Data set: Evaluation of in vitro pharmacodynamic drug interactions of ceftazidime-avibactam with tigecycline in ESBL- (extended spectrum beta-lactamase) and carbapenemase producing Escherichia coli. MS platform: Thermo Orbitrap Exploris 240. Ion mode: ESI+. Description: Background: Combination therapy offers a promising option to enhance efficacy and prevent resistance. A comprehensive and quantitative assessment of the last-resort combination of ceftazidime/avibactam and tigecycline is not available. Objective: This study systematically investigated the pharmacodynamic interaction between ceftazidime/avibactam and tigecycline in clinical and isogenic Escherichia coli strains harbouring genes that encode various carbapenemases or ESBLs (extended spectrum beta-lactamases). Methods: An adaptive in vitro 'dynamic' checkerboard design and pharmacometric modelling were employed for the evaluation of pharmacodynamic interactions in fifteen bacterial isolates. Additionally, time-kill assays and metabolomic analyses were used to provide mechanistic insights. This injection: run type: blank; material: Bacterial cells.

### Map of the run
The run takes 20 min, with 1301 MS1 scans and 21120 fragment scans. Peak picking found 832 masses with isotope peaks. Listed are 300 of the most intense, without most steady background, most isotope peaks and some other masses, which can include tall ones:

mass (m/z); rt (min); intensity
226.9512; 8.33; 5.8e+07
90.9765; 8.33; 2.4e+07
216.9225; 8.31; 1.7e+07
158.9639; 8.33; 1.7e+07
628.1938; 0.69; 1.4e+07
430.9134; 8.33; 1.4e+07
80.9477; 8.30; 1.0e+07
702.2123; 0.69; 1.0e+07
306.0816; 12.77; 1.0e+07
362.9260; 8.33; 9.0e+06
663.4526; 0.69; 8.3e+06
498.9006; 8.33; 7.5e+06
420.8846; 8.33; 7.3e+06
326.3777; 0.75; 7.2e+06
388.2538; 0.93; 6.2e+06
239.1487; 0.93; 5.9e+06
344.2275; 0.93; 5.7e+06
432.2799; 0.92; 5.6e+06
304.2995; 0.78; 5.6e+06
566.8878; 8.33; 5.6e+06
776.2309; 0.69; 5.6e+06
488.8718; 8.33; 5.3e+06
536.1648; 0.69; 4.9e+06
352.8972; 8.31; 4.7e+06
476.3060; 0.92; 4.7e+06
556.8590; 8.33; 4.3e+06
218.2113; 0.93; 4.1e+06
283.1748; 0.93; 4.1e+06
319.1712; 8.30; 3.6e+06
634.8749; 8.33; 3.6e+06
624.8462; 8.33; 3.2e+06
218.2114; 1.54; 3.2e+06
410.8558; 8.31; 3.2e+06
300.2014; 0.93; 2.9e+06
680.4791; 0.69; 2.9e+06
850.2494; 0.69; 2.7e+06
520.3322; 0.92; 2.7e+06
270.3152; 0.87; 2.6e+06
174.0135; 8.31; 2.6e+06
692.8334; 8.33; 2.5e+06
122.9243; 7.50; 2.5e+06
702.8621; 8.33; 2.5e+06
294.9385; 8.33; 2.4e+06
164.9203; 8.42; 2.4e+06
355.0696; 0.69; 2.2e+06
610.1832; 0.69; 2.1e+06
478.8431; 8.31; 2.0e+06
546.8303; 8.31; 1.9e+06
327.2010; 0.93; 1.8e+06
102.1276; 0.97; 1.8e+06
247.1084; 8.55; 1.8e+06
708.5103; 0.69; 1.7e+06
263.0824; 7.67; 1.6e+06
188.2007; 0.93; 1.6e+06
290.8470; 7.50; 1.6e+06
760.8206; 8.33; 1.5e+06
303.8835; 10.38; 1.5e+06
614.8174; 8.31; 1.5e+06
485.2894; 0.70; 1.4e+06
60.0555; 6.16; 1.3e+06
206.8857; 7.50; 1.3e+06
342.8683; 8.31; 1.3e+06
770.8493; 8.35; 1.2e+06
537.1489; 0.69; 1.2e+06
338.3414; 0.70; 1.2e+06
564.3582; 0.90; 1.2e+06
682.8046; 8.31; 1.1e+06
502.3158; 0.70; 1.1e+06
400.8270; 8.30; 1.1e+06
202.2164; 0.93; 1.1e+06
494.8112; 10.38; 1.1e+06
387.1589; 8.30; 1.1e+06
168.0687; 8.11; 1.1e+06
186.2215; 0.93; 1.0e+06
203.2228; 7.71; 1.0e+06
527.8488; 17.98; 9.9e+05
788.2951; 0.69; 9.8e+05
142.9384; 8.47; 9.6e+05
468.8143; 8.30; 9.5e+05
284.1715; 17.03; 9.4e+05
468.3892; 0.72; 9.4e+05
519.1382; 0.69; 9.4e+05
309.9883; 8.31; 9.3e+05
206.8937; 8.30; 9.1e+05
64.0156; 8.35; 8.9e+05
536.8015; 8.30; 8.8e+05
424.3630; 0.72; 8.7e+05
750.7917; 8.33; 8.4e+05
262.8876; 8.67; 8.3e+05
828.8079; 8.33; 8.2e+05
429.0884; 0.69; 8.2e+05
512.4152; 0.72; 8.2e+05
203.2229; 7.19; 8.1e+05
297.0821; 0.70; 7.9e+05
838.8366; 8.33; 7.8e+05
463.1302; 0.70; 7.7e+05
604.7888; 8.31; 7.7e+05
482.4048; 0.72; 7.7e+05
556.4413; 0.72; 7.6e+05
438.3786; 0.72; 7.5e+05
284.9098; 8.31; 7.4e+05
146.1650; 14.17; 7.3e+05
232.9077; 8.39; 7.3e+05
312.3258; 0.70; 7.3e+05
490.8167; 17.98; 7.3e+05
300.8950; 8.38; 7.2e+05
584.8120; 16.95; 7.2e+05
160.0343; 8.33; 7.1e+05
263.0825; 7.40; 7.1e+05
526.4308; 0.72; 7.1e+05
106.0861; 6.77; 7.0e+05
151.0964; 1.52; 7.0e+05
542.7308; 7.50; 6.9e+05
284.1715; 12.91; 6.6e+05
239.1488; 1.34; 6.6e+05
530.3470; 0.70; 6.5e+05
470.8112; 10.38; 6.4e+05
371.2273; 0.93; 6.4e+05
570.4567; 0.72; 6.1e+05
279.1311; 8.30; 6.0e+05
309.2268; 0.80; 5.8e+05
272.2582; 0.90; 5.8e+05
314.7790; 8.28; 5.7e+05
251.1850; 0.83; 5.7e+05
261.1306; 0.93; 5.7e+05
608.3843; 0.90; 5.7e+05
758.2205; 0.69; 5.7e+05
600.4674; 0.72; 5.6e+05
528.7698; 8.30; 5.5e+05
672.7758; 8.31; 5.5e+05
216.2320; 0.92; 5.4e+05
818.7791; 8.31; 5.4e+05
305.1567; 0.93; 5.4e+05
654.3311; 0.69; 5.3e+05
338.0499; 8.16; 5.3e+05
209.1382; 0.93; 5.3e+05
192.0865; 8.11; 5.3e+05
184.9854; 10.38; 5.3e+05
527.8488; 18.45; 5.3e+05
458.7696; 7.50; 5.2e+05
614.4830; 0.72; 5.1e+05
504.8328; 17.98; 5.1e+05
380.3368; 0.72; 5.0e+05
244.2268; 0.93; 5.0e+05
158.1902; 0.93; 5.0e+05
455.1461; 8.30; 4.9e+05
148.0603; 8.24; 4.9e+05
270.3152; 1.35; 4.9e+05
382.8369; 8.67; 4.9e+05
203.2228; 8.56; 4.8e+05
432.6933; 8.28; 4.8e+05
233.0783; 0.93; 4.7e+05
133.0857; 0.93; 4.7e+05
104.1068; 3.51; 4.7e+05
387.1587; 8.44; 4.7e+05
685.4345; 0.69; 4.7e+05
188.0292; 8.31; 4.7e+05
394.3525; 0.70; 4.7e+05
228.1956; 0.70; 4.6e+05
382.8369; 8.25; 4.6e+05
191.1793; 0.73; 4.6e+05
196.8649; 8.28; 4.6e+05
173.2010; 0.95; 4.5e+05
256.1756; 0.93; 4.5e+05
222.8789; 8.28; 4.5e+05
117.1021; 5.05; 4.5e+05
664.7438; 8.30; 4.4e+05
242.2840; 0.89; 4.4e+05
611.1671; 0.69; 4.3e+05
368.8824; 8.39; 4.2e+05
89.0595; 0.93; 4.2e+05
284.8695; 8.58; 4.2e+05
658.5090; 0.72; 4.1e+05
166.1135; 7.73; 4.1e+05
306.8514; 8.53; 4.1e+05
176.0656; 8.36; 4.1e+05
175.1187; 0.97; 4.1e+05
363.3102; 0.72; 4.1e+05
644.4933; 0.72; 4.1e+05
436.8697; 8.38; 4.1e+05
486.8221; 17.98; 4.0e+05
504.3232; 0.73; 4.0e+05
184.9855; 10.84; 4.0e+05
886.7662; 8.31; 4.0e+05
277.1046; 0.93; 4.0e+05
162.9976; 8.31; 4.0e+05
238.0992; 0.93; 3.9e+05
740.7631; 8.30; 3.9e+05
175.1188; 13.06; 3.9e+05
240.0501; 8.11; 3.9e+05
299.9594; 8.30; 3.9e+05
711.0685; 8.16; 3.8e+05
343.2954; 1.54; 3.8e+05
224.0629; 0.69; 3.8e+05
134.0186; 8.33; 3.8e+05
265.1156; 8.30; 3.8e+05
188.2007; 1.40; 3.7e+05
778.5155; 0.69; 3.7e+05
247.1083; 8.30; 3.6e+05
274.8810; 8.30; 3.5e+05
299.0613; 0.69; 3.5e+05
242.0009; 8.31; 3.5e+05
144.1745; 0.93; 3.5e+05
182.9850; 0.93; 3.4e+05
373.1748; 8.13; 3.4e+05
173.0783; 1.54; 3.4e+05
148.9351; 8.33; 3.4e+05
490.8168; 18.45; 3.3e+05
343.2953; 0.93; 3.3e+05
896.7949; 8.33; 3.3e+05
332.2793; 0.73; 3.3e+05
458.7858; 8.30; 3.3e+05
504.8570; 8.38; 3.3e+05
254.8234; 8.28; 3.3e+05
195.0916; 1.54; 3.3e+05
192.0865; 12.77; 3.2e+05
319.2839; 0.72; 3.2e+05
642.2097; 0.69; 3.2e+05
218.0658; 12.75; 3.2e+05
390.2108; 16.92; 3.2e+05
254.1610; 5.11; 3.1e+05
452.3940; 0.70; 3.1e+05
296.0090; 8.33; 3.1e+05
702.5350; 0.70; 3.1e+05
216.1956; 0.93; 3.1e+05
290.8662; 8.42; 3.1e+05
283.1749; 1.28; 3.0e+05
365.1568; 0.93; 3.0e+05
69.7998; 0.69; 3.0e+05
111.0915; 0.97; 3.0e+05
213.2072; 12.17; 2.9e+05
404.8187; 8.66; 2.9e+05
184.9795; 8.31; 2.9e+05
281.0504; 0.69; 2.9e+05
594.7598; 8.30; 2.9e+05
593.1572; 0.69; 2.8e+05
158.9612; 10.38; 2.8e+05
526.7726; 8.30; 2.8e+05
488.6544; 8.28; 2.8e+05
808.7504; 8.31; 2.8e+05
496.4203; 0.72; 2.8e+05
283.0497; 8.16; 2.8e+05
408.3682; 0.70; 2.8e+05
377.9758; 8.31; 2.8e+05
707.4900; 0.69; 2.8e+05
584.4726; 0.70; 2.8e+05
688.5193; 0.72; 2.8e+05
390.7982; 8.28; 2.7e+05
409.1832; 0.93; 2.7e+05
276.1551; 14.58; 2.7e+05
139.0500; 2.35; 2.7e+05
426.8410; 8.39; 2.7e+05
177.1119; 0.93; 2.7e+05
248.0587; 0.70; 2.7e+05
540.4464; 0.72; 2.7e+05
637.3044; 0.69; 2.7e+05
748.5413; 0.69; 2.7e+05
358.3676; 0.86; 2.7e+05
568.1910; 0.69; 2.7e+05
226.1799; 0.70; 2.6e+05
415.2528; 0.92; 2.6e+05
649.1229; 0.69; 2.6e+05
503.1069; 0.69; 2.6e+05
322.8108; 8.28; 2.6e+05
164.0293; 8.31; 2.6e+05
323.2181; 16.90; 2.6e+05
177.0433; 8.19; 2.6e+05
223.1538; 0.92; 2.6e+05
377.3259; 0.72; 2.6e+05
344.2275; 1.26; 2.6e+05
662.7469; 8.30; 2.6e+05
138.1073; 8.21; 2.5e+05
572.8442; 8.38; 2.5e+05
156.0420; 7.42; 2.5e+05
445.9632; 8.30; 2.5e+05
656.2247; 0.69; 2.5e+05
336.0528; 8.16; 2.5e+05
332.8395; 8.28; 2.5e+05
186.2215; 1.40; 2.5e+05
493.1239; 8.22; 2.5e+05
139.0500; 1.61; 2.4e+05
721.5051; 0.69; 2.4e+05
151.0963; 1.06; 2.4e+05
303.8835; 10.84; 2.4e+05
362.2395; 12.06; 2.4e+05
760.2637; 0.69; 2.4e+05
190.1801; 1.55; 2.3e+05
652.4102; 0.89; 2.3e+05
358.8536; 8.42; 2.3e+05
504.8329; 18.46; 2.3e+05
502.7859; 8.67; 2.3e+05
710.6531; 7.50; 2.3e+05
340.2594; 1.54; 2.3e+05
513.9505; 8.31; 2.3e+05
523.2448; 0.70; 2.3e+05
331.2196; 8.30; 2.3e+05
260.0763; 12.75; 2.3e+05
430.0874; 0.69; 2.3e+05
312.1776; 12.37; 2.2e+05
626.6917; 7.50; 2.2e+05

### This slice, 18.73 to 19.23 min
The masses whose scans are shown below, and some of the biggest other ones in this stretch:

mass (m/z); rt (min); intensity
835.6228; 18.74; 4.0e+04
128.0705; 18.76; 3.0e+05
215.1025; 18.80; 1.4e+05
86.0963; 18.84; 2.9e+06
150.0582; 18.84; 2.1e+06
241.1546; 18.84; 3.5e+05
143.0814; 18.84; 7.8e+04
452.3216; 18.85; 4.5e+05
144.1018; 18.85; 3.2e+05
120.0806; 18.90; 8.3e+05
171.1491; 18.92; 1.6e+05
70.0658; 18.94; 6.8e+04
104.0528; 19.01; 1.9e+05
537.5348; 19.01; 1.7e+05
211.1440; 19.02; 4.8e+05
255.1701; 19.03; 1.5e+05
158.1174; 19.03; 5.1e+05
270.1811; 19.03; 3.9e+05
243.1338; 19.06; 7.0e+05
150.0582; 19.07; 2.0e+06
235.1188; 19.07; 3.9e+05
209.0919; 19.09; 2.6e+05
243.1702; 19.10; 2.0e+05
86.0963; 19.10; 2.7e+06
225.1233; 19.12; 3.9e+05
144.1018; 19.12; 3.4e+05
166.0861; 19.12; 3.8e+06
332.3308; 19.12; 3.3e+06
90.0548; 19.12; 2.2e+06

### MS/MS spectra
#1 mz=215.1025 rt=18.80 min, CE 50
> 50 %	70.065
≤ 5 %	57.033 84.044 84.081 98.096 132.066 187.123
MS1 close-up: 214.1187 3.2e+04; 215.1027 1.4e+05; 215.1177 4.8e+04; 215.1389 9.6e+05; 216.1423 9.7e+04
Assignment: The ion is C9H15N2O4+. (p = 0.92).
Peak assignments:
  70.065: C4H8N+ (C5H7NO4 lost)
  132.066: C5H10NO3+ (C4H5NO lost)

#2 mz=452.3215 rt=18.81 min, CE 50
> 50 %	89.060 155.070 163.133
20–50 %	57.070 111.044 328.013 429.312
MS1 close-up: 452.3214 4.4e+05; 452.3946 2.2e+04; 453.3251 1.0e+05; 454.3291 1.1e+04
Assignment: Bis[2-(2-butoxyethoxy)ethyl] hexandioate, CCCCOCCOCCOC(=O)CCCCC(=O)OCCOCCOCCCC or a close isomer (C22H42O8, [M+NH4]+). (p = 0.91).
Ranked candidates for C22H42O8 [M+NH4]+:
  0.45 Bis[2-(2-butoxyethoxy)ethyl] hexandioate, CCCCOCCOCCOC(=O)CCCCC(=O)OCCOCCOCCCC
  0.55 not listed
Peak assignments:
  57.070: C4H9+
  89.060: C4H9O2+
  111.044: C6H7O2+
  155.070: C8H11O3+
  163.133: C8H19O3+

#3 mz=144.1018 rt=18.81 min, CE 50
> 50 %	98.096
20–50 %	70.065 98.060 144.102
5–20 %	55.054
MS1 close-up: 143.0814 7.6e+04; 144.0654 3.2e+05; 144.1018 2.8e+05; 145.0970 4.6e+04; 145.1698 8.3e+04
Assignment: The ion is C7H14NO2+. (p = 1.00).
Peak assignments:
  55.054: C4H7+ (C3H7NO2 lost)
  70.065: C4H8N+ (C3H6O2 lost)
  98.060: C5H8NO+ (C2H6O lost)
  98.096: C6H12N+ (CH2O2 lost)
  144.102: C7H14NO2+ (precursor)

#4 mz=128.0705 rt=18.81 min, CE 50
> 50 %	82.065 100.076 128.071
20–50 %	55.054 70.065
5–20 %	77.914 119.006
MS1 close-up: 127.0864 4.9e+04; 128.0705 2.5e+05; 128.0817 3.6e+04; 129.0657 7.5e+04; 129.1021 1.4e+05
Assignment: The ion is C6H10NO2+. (p = 0.99).
Ranked candidates for C6H9NO2 [M+H]+:
  0.21 5,6,7,7a-tetrahydro-3H-pyrrolo[1,2-c][1,3]oxazol-1-one, O=C1OCN2CCCC12
  0.79 not listed
Peak assignments:
  55.054: C4H7+ (C2H3NO2 lost)
  70.065: C4H8N+ (C2H2O2 lost)
  82.065: C5H8N+ (CH2O2 lost)
  100.076: C5H10NO+ (CO lost)
  128.071: C6H10NO2+ (precursor)

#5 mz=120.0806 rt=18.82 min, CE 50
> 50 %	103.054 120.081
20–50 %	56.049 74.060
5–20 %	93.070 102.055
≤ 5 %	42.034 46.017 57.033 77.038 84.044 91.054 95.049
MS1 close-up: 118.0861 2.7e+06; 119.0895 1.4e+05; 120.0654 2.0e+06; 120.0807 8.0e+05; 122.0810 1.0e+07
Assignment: The ion is C8H10N+. Possibly formed in the source. (p = 1.00).
Peak assignments:
  56.049: C3H6N+ (C5H4 lost)
  77.038: C6H5+ (C2H5N lost)
  91.054: C7H7+ (CH3N lost)
  93.070: C7H9+ (HCN lost)
  103.054: C8H7+ (NH3 lost)
  120.081: C8H10N+ (precursor)

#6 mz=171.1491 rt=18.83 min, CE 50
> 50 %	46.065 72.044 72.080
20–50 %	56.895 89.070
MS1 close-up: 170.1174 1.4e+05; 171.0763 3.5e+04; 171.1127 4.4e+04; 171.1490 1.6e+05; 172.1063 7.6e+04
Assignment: C9H19N2O+; most likely C9H18N2O as [M+H]+. No structure assigned. (p = 0.93). Class: Organic carbonic acids and derivatives.
Peak assignments:
  46.065: C2H8N+ (C7H11NO lost)
  72.044: C3H6NO+ (C6H13N lost)
  72.080: C4H10N+ (C5H9NO lost)
  89.070: C3H9N2O+ (C6H10 lost)

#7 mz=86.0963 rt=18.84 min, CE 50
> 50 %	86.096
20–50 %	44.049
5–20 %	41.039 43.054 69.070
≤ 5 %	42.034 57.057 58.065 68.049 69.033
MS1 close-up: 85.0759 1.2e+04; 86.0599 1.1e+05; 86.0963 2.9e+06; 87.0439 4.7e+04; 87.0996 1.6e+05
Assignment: The ion is C5H12N+. Possibly formed in the source. (p = 1.00).
Peak assignments:
  41.039: C3H5+ (C2H7N lost)
  42.034: C2H4N+ (C3H8 lost)
  43.054: C3H7+ (C2H5N lost)
  44.049: C2H6N+ (C3H6 lost)
  58.065: C3H8N+ (C2H4 lost)
  69.070: C5H9+ (NH3 lost)
  86.096: C5H12N+ (precursor)

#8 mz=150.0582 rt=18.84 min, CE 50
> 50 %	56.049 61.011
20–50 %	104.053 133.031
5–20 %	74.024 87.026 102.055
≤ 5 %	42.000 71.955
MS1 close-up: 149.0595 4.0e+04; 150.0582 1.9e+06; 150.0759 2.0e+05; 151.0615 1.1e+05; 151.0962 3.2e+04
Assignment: Neutral formula C5H11NO2S ([M+H]+); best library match Methionine, SMILES CSCCC(N)C(=O)O.
Peak assignments:
  56.049: C3H6N+ (C2H6O2S lost)
  61.011: C2H5S+ (C3H7NO2 lost)
  74.024: C2H4NO2+ (C3H8S lost)
  87.026: C4H7S+ (CH5NO2 lost)
  102.055: C4H8NO2+ (CH4S lost)
  104.053: C4H10NS+ (CH2O2 lost)
  133.031: C5H9O2S+ (NH3 lost)

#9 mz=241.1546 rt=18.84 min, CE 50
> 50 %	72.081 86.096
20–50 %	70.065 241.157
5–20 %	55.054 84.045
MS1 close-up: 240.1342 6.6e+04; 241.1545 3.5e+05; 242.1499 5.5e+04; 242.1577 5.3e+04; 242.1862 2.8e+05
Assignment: The ion is C12H21N2O3+. (p = 0.98). Class: Carboxylic acids and derivatives.
Peak assignments:
  55.054: C4H7+ (C8H14N2O3 lost)
  70.065: C4H8N+ (C8H13NO3 lost)
  72.081: C4H10N+ (C8H11NO3 lost)
  84.045: C4H6NO+ (C8H15NO2 lost)
  86.096: C5H12N+ (C7H9NO3 lost)
  241.157: C12H21N2O3+ (precursor)

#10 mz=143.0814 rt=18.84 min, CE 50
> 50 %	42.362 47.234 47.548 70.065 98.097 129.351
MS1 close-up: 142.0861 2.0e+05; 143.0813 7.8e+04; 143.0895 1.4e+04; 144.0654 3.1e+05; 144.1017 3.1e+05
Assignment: The ion is C6H11N2O2+. Some main peaks are unassigned, so the spectrum may be mixed.

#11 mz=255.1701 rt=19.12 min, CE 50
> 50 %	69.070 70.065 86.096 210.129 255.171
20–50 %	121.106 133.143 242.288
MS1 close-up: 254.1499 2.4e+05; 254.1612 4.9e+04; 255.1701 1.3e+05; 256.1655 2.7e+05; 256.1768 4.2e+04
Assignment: Tentative composition C13H23N2O3+. A better scan would help confirm this. (p = 0.84).
Peak assignments:
  69.070: C5H9+ (C8H14N2O3 lost)
  70.065: C4H8N+ (C9H15NO3 lost)
  86.096: C5H12N+ (C8H11NO3 lost)
  255.171: C13H23N2O3+ (precursor)

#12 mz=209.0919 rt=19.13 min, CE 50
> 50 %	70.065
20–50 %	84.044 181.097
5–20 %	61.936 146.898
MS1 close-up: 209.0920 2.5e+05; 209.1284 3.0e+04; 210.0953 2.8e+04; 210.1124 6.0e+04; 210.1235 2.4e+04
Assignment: The ion is C10H13N2O3+. (p = 1.00).
Ranked candidates:
  0.21 1,7-diazatricyclo[7.3.0.03,7]dodecane-2,6,8-trione, O=C1C2CCC(=O)N2C(=O)C2CCCN12 as [M+H]+
  0.10 Cyclo(Pro-Glu), O=C(O)CCC1NC(=O)C2CCCN2C1=O as [M+H-H2O]+
  0.06 PyroGlu-Pro, O=C1CCC(C(=O)N2CCCC2C(=O)O)N1 as [M+H-H2O]+
  0.63 not listed
Peak assignments:
  70.065: C4H8N+ (C6H5NO3 lost)
  84.044: C4H6NO+ (C6H7NO2 lost)
  181.097: C9H13N2O2+ (CO lost)

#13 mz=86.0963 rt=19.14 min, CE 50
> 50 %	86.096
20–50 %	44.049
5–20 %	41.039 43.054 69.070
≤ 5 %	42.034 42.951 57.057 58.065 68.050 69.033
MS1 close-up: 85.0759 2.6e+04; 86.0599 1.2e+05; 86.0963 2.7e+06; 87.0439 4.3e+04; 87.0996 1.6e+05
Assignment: The ion is C5H12N+. Possibly formed in the source. (p = 1.00).
Peak assignments:
  41.039: C3H5+ (C2H7N lost)
  43.054: C3H7+ (C2H5N lost)
  44.049: C2H6N+ (C3H6 lost)
  58.065: C3H8N+ (C2H4 lost)
  69.070: C5H9+ (NH3 lost)
  86.096: C5H12N+ (precursor)

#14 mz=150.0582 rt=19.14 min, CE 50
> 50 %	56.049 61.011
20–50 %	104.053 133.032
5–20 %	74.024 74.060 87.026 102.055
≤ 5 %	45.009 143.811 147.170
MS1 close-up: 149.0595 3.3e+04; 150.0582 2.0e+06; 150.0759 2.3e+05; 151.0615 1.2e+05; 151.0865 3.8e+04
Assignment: Neutral formula C5H11NO2S ([M+H]+); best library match Methionine, SMILES CSCCC(N)C(=O)O.
Peak assignments:
  56.049: C3H6N+ (C2H6O2S lost)
  61.011: C2H5S+ (C3H7NO2 lost)
  74.024: C2H4NO2+ (C3H8S lost)
  74.060: C3H8NO+ (C2H4OS lost)
  87.026: C4H7S+ (CH5NO2 lost)
  102.055: C4H8NO2+ (CH4S lost)
  104.053: C4H10NS+ (CH2O2 lost)
  133.032: C5H9O2S+ (NH3 lost)

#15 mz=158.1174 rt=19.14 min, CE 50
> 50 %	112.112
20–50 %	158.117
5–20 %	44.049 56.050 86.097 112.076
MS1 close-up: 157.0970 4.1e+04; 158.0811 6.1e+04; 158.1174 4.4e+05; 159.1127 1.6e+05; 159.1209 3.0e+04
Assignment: C8H16NO2+; most likely C8H15NO2 as [M+H]+. No structure assigned. (p = 0.76).
Peak assignments:
  44.049: C2H6N+ (C6H10O2 lost)
  56.050: C3H6N+ (C5H10O2 lost)
  86.097: C5H12N+ (C3H4O2 lost)
  112.076: C6H10NO+ (C2H6O lost)
  112.112: C7H14N+ (CH2O2 lost)
  158.117: C8H16NO2+ (precursor)

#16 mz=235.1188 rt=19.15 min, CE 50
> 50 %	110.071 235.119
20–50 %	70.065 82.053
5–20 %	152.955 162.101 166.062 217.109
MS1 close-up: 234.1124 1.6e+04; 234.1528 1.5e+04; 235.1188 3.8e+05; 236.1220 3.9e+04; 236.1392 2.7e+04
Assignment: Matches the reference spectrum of Cyclo(his-pro). Formula C11H14N4O2, ion [M+H]+, structure O=C1NC(Cc2cnc[nH]2)C(=O)N2CCCC12.
Peak assignments:
  70.065: C4H8N+ (C7H7N3O2 lost)
  110.071: C5H8N3+ (C6H7NO2 lost)
  166.062: C7H8N3O2+ (C4H7N lost)
  217.109: C11H13N4O+ (H2O lost)
  235.119: C11H15N4O2+ (precursor)

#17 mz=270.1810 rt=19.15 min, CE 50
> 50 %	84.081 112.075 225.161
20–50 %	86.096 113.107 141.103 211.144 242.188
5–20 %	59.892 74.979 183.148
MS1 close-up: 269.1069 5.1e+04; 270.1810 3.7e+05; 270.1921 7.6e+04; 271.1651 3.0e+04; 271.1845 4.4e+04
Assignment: The ion is C13H24N3O3+. (p = 0.94).
Peak assignments:
  84.081: C5H10N+ (C8H14N2O3 lost)
  86.096: C5H12N+ (C8H12N2O3 lost)
  112.075: C6H10NO+ (C7H14N2O2 lost)
  113.107: C6H13N2+ (C7H11NO3 lost)
  141.103: C7H13N2O+ (C6H11NO2 lost)
  183.148: C10H19N2O+ (C3H5NO2 lost)
  211.144: C11H19N2O2+ (C2H5NO lost)
  225.161: C12H21N2O2+ (CH3NO lost)

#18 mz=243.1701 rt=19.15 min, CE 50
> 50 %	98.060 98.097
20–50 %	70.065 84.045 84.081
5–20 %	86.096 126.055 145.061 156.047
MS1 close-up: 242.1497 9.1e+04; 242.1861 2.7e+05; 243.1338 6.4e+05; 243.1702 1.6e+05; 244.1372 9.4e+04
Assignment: The ion is C12H23N2O3+. (p = 0.96).
Peak assignments:
  70.065: C4H8N+ (C8H15NO3 lost)
  84.045: C4H6NO+ (C8H17NO2 lost)
  84.081: C5H10N+ (C7H13NO3 lost)
  86.096: C5H12N+ (C7H11NO3 lost)
  98.060: C5H8NO+ (C7H15NO2 lost)
  98.097: C6H12N+ (C6H11NO3 lost)
  126.055: C6H8NO2+ (C6H15NO lost)
  145.061: C5H9N2O3+ (C7H14 lost)

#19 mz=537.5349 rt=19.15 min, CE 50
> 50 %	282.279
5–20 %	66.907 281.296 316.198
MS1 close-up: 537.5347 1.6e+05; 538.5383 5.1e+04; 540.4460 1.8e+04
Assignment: The ion is C34H69N2O2+. (p = 0.98).
Ranked candidates for C34H68N2O2 [M+H]+:
  0.11 N-[2-(hexadecanoylamino)ethyl]hexadecanamide, CCCCCCCCCCCCCCCC(=O)NCCNC(=O)CCCCCCCCCCCCCCC
  0.03 2-hexyl-N-[2-(2-hexyldecanoylamino)ethyl]decanamide, CCCCCCCCC(CCCCCC)C(=O)NCCNC(=O)C(CCCCCC)CCCCCCCC
  0.86 not listed
Peak assignments:
  282.279: C18H36NO+

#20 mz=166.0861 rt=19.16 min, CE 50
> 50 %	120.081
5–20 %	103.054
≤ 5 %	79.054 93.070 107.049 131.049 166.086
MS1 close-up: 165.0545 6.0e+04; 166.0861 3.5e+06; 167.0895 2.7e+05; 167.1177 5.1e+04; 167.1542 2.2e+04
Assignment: [M+H]+ of Phenylalanine (C9H11NO2); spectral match. NC(Cc1ccccc1)C(=O)O.
Peak assignments:
  79.054: C6H7+ (C3H5NO2 lost)
  93.070: C7H9+ (C2H3NO2 lost)
  103.054: C8H7+ (CH5NO2 lost)
  107.049: C7H7O+ (C2H5NO lost)
  120.081: C8H10N+ (CH2O2 lost)
  131.049: C9H7O+ (H2O + NH3 lost)
  166.086: C9H12NO2+ (precursor)

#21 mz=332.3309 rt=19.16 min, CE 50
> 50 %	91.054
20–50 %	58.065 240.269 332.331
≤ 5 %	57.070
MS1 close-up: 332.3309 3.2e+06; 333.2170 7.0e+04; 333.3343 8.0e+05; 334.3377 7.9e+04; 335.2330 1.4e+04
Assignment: Benzyl-dimethyl-tetradecylammonium, CCCCCCCCCCCCCC[N+](C)(C)Cc1ccccc1 or a close isomer (C23H42N, [M]+). (p = 0.96).
Peak assignments:
  58.065: C3H8N+
  91.054: C7H7+
  240.269: C16H34N+ (C7H8 lost)
  332.331: C23H42N+ (precursor)

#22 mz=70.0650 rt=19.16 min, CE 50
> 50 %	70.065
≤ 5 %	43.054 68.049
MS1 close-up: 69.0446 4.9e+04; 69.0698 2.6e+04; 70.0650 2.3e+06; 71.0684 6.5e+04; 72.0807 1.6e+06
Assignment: The ion is C4H8N+. (p = 0.99).
Peak assignments:
  43.054: C3H7+ (HCN lost)
  70.065: C4H8N+ (precursor)

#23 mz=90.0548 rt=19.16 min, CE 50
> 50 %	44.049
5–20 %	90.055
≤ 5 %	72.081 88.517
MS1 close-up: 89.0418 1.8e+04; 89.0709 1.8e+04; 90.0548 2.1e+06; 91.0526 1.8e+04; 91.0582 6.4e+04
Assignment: [M+H]+ of C3H7NO2; best candidate, uncertain: Alanine, CC(N)C(=O)O. (p = 0.51).
Ranked candidates for C3H7NO2 [M+H]+:
  0.51 Alanine, CC(N)C(=O)O
  0.13 Sarcosine, CNCC(=O)O
  0.36 not listed
Peak assignments:
  44.049: C2H6N+ (CH2O2 lost)
  90.055: C3H8NO2+ (precursor)

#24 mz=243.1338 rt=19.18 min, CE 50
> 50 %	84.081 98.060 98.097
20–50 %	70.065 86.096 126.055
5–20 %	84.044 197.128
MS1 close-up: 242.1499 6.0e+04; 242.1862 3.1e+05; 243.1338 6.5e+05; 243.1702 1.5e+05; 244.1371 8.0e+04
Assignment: The ion is C11H19N2O4+. (p = 0.99).
Peak assignments:
  70.065: C4H8N+ (C7H11NO4 lost)
  84.044: C4H6NO+ (C7H13NO3 lost)
  84.081: C5H10N+ (C6H9NO4 lost)
  86.096: C5H12N+ (C6H7NO4 lost)
  98.060: C5H8NO+ (C6H11NO3 lost)
  98.097: C6H12N+ (C5H7NO4 lost)
  126.055: C6H8NO2+ (C5H11NO2 lost)
  197.128: C10H17N2O2+ (CH2O2 lost)

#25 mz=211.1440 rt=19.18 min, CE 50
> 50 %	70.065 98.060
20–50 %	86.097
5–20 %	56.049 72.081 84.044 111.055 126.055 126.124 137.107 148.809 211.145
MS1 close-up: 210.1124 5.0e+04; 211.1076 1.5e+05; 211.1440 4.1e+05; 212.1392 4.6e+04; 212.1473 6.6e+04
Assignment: The ion is C11H19N2O2+. (p = 1.00).
Peak assignments:
  56.049: C3H6N+ (C8H13NO2 lost)
  70.065: C4H8N+ (C7H11NO2 lost)
  72.081: C4H10N+ (C7H9NO2 lost)
  84.044: C4H6NO+ (C7H13NO lost)
  86.097: C5H12N+ (C6H7NO2 lost)
  98.060: C5H8NO+ (C6H11NO lost)
  111.055: C5H7N2O+ (C6H12O lost)
  126.055: C6H8NO2+ (C5H11N lost)
  137.107: C8H13N2+ (C3H6O2 lost)
  211.145: C11H19N2O2+ (precursor)

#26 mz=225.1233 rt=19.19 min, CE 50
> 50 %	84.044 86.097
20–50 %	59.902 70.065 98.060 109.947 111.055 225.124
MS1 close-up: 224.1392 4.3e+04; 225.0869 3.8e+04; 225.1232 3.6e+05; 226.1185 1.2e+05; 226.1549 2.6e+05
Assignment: The ion is C11H17N2O3+. (p = 1.00).
Ranked candidates:
  0.04 CC(C)CC1NC(=O)C2CC(=O)CN2C1=O as [M+H]+ (in silico)
  0.03 CC(C)CC1NC(=O)C(CCC(=O)O)NC1=O as [M+H-H2O]+
  0.03 Pyroglutamylleucine, CC(C)CC(NC(=O)C1CCC(=O)N1)C(=O)O as [M+H-H2O]+
  0.90 not listed
Peak assignments:
  70.065: C4H8N+ (C7H9NO3 lost)
  84.044: C4H6NO+ (C7H11NO2 lost)
  86.097: C5H12N+ (C6H5NO3 lost)
  98.060: C5H8NO+ (C6H9NO2 lost)
  111.055: C5H7N2O+ (C6H10O2 lost)
  225.124: C11H17N2O3+ (precursor)

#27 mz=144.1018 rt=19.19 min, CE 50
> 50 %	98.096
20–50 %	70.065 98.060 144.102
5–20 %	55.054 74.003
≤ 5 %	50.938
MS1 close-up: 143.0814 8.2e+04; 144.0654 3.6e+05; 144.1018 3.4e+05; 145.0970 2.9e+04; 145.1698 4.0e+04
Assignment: The ion is C7H14NO2+. (p = 1.00).
Peak assignments:
  55.054: C4H7+ (C3H7NO2 lost)
  70.065: C4H8N+ (C3H6O2 lost)
  98.060: C5H8NO+ (C2H6O lost)
  98.096: C6H12N+ (CH2O2 lost)
  144.102: C7H14NO2+ (precursor)

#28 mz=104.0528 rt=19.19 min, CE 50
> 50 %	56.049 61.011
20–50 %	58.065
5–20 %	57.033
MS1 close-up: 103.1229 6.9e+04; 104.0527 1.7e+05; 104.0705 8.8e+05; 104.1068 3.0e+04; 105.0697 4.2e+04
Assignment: The ion is C4H10NS+. Possibly formed in the source. (p = 1.00).
Peak assignments:
  56.049: C3H6N+ (CH4S lost)
  58.065: C3H8N+ (CH2S lost)
  61.011: C2H5S+ (C2H5N lost)

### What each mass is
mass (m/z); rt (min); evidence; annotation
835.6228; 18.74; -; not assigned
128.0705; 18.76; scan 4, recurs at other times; C6H10NO2+ (perhaps background, or a peak's tail)
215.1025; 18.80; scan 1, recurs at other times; C9H15N2O4+ (perhaps background, or a peak's tail)
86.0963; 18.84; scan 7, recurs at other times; C5H12N+ (perhaps background, or a peak's tail)
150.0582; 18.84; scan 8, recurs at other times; putatively Methionine, C5H11NO2S [M+H]+ (perhaps background, or a peak's tail)
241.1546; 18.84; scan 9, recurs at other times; C12H21N2O3+ (perhaps background, or a peak's tail)
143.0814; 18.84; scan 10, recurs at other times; probably C6H11N2O2+ (the spectrum may be mixed) (perhaps background, or a peak's tail)
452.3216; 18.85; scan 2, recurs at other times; Bis[2-(2-butoxyethoxy)ethyl] hexandioate or an isomer, C22H42O8 [M+NH4]+, usually a lab contaminant (perhaps background, or a peak's tail)
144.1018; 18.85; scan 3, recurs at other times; C7H14NO2+ (perhaps background, or a peak's tail)
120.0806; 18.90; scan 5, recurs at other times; C8H10N+ (perhaps background, or a peak's tail)
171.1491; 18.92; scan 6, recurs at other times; probably C9H18N2O [M+H]+ (perhaps background, or a peak's tail)
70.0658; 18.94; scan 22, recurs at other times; C4H8N+ (perhaps background, or a peak's tail)
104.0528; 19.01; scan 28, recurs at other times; C4H10NS+ (perhaps background, or a peak's tail)
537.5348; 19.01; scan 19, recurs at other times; C34H69N2O2+ (perhaps background, or a peak's tail)
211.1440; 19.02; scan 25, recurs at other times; C11H19N2O2+ (perhaps background, or a peak's tail)
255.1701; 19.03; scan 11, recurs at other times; tentatively C13H23N2O3+ (perhaps background, or a peak's tail)
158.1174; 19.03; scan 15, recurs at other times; probably C8H15NO2 [M+H]+ (perhaps background, or a peak's tail)
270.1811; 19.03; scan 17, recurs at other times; C13H24N3O3+ (perhaps background, or a peak's tail)
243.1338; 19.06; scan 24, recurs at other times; C11H19N2O4+ (perhaps background, or a peak's tail)
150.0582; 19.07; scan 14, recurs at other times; putatively Methionine, C5H11NO2S [M+H]+ (perhaps background, or a peak's tail)
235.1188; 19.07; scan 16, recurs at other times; putatively Cyclo(his-pro), C11H14N4O2 [M+H]+ (perhaps background, or a peak's tail)
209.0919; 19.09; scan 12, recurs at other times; C10H13N2O3+ (perhaps background, or a peak's tail)
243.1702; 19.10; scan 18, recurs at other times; C12H23N2O3+ (perhaps background, or a peak's tail)
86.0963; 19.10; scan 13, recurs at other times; C5H12N+ (perhaps background, or a peak's tail)
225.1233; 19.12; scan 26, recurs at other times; C11H17N2O3+ (perhaps background, or a peak's tail)
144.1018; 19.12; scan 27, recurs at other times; C7H14NO2+ (perhaps background, or a peak's tail)
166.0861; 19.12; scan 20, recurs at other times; putatively Phenylalanine, C9H11NO2 [M+H]+ (perhaps background, or a peak's tail)
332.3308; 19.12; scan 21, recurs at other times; Benzyl-dimethyl-tetradecylammonium or an isomer, C23H42N [M]+, usually a lab contaminant (perhaps background, or a peak's tail)
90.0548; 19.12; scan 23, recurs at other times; tentatively Alanine, C3H7NO2 [M+H]+ (perhaps background, or a peak's tail)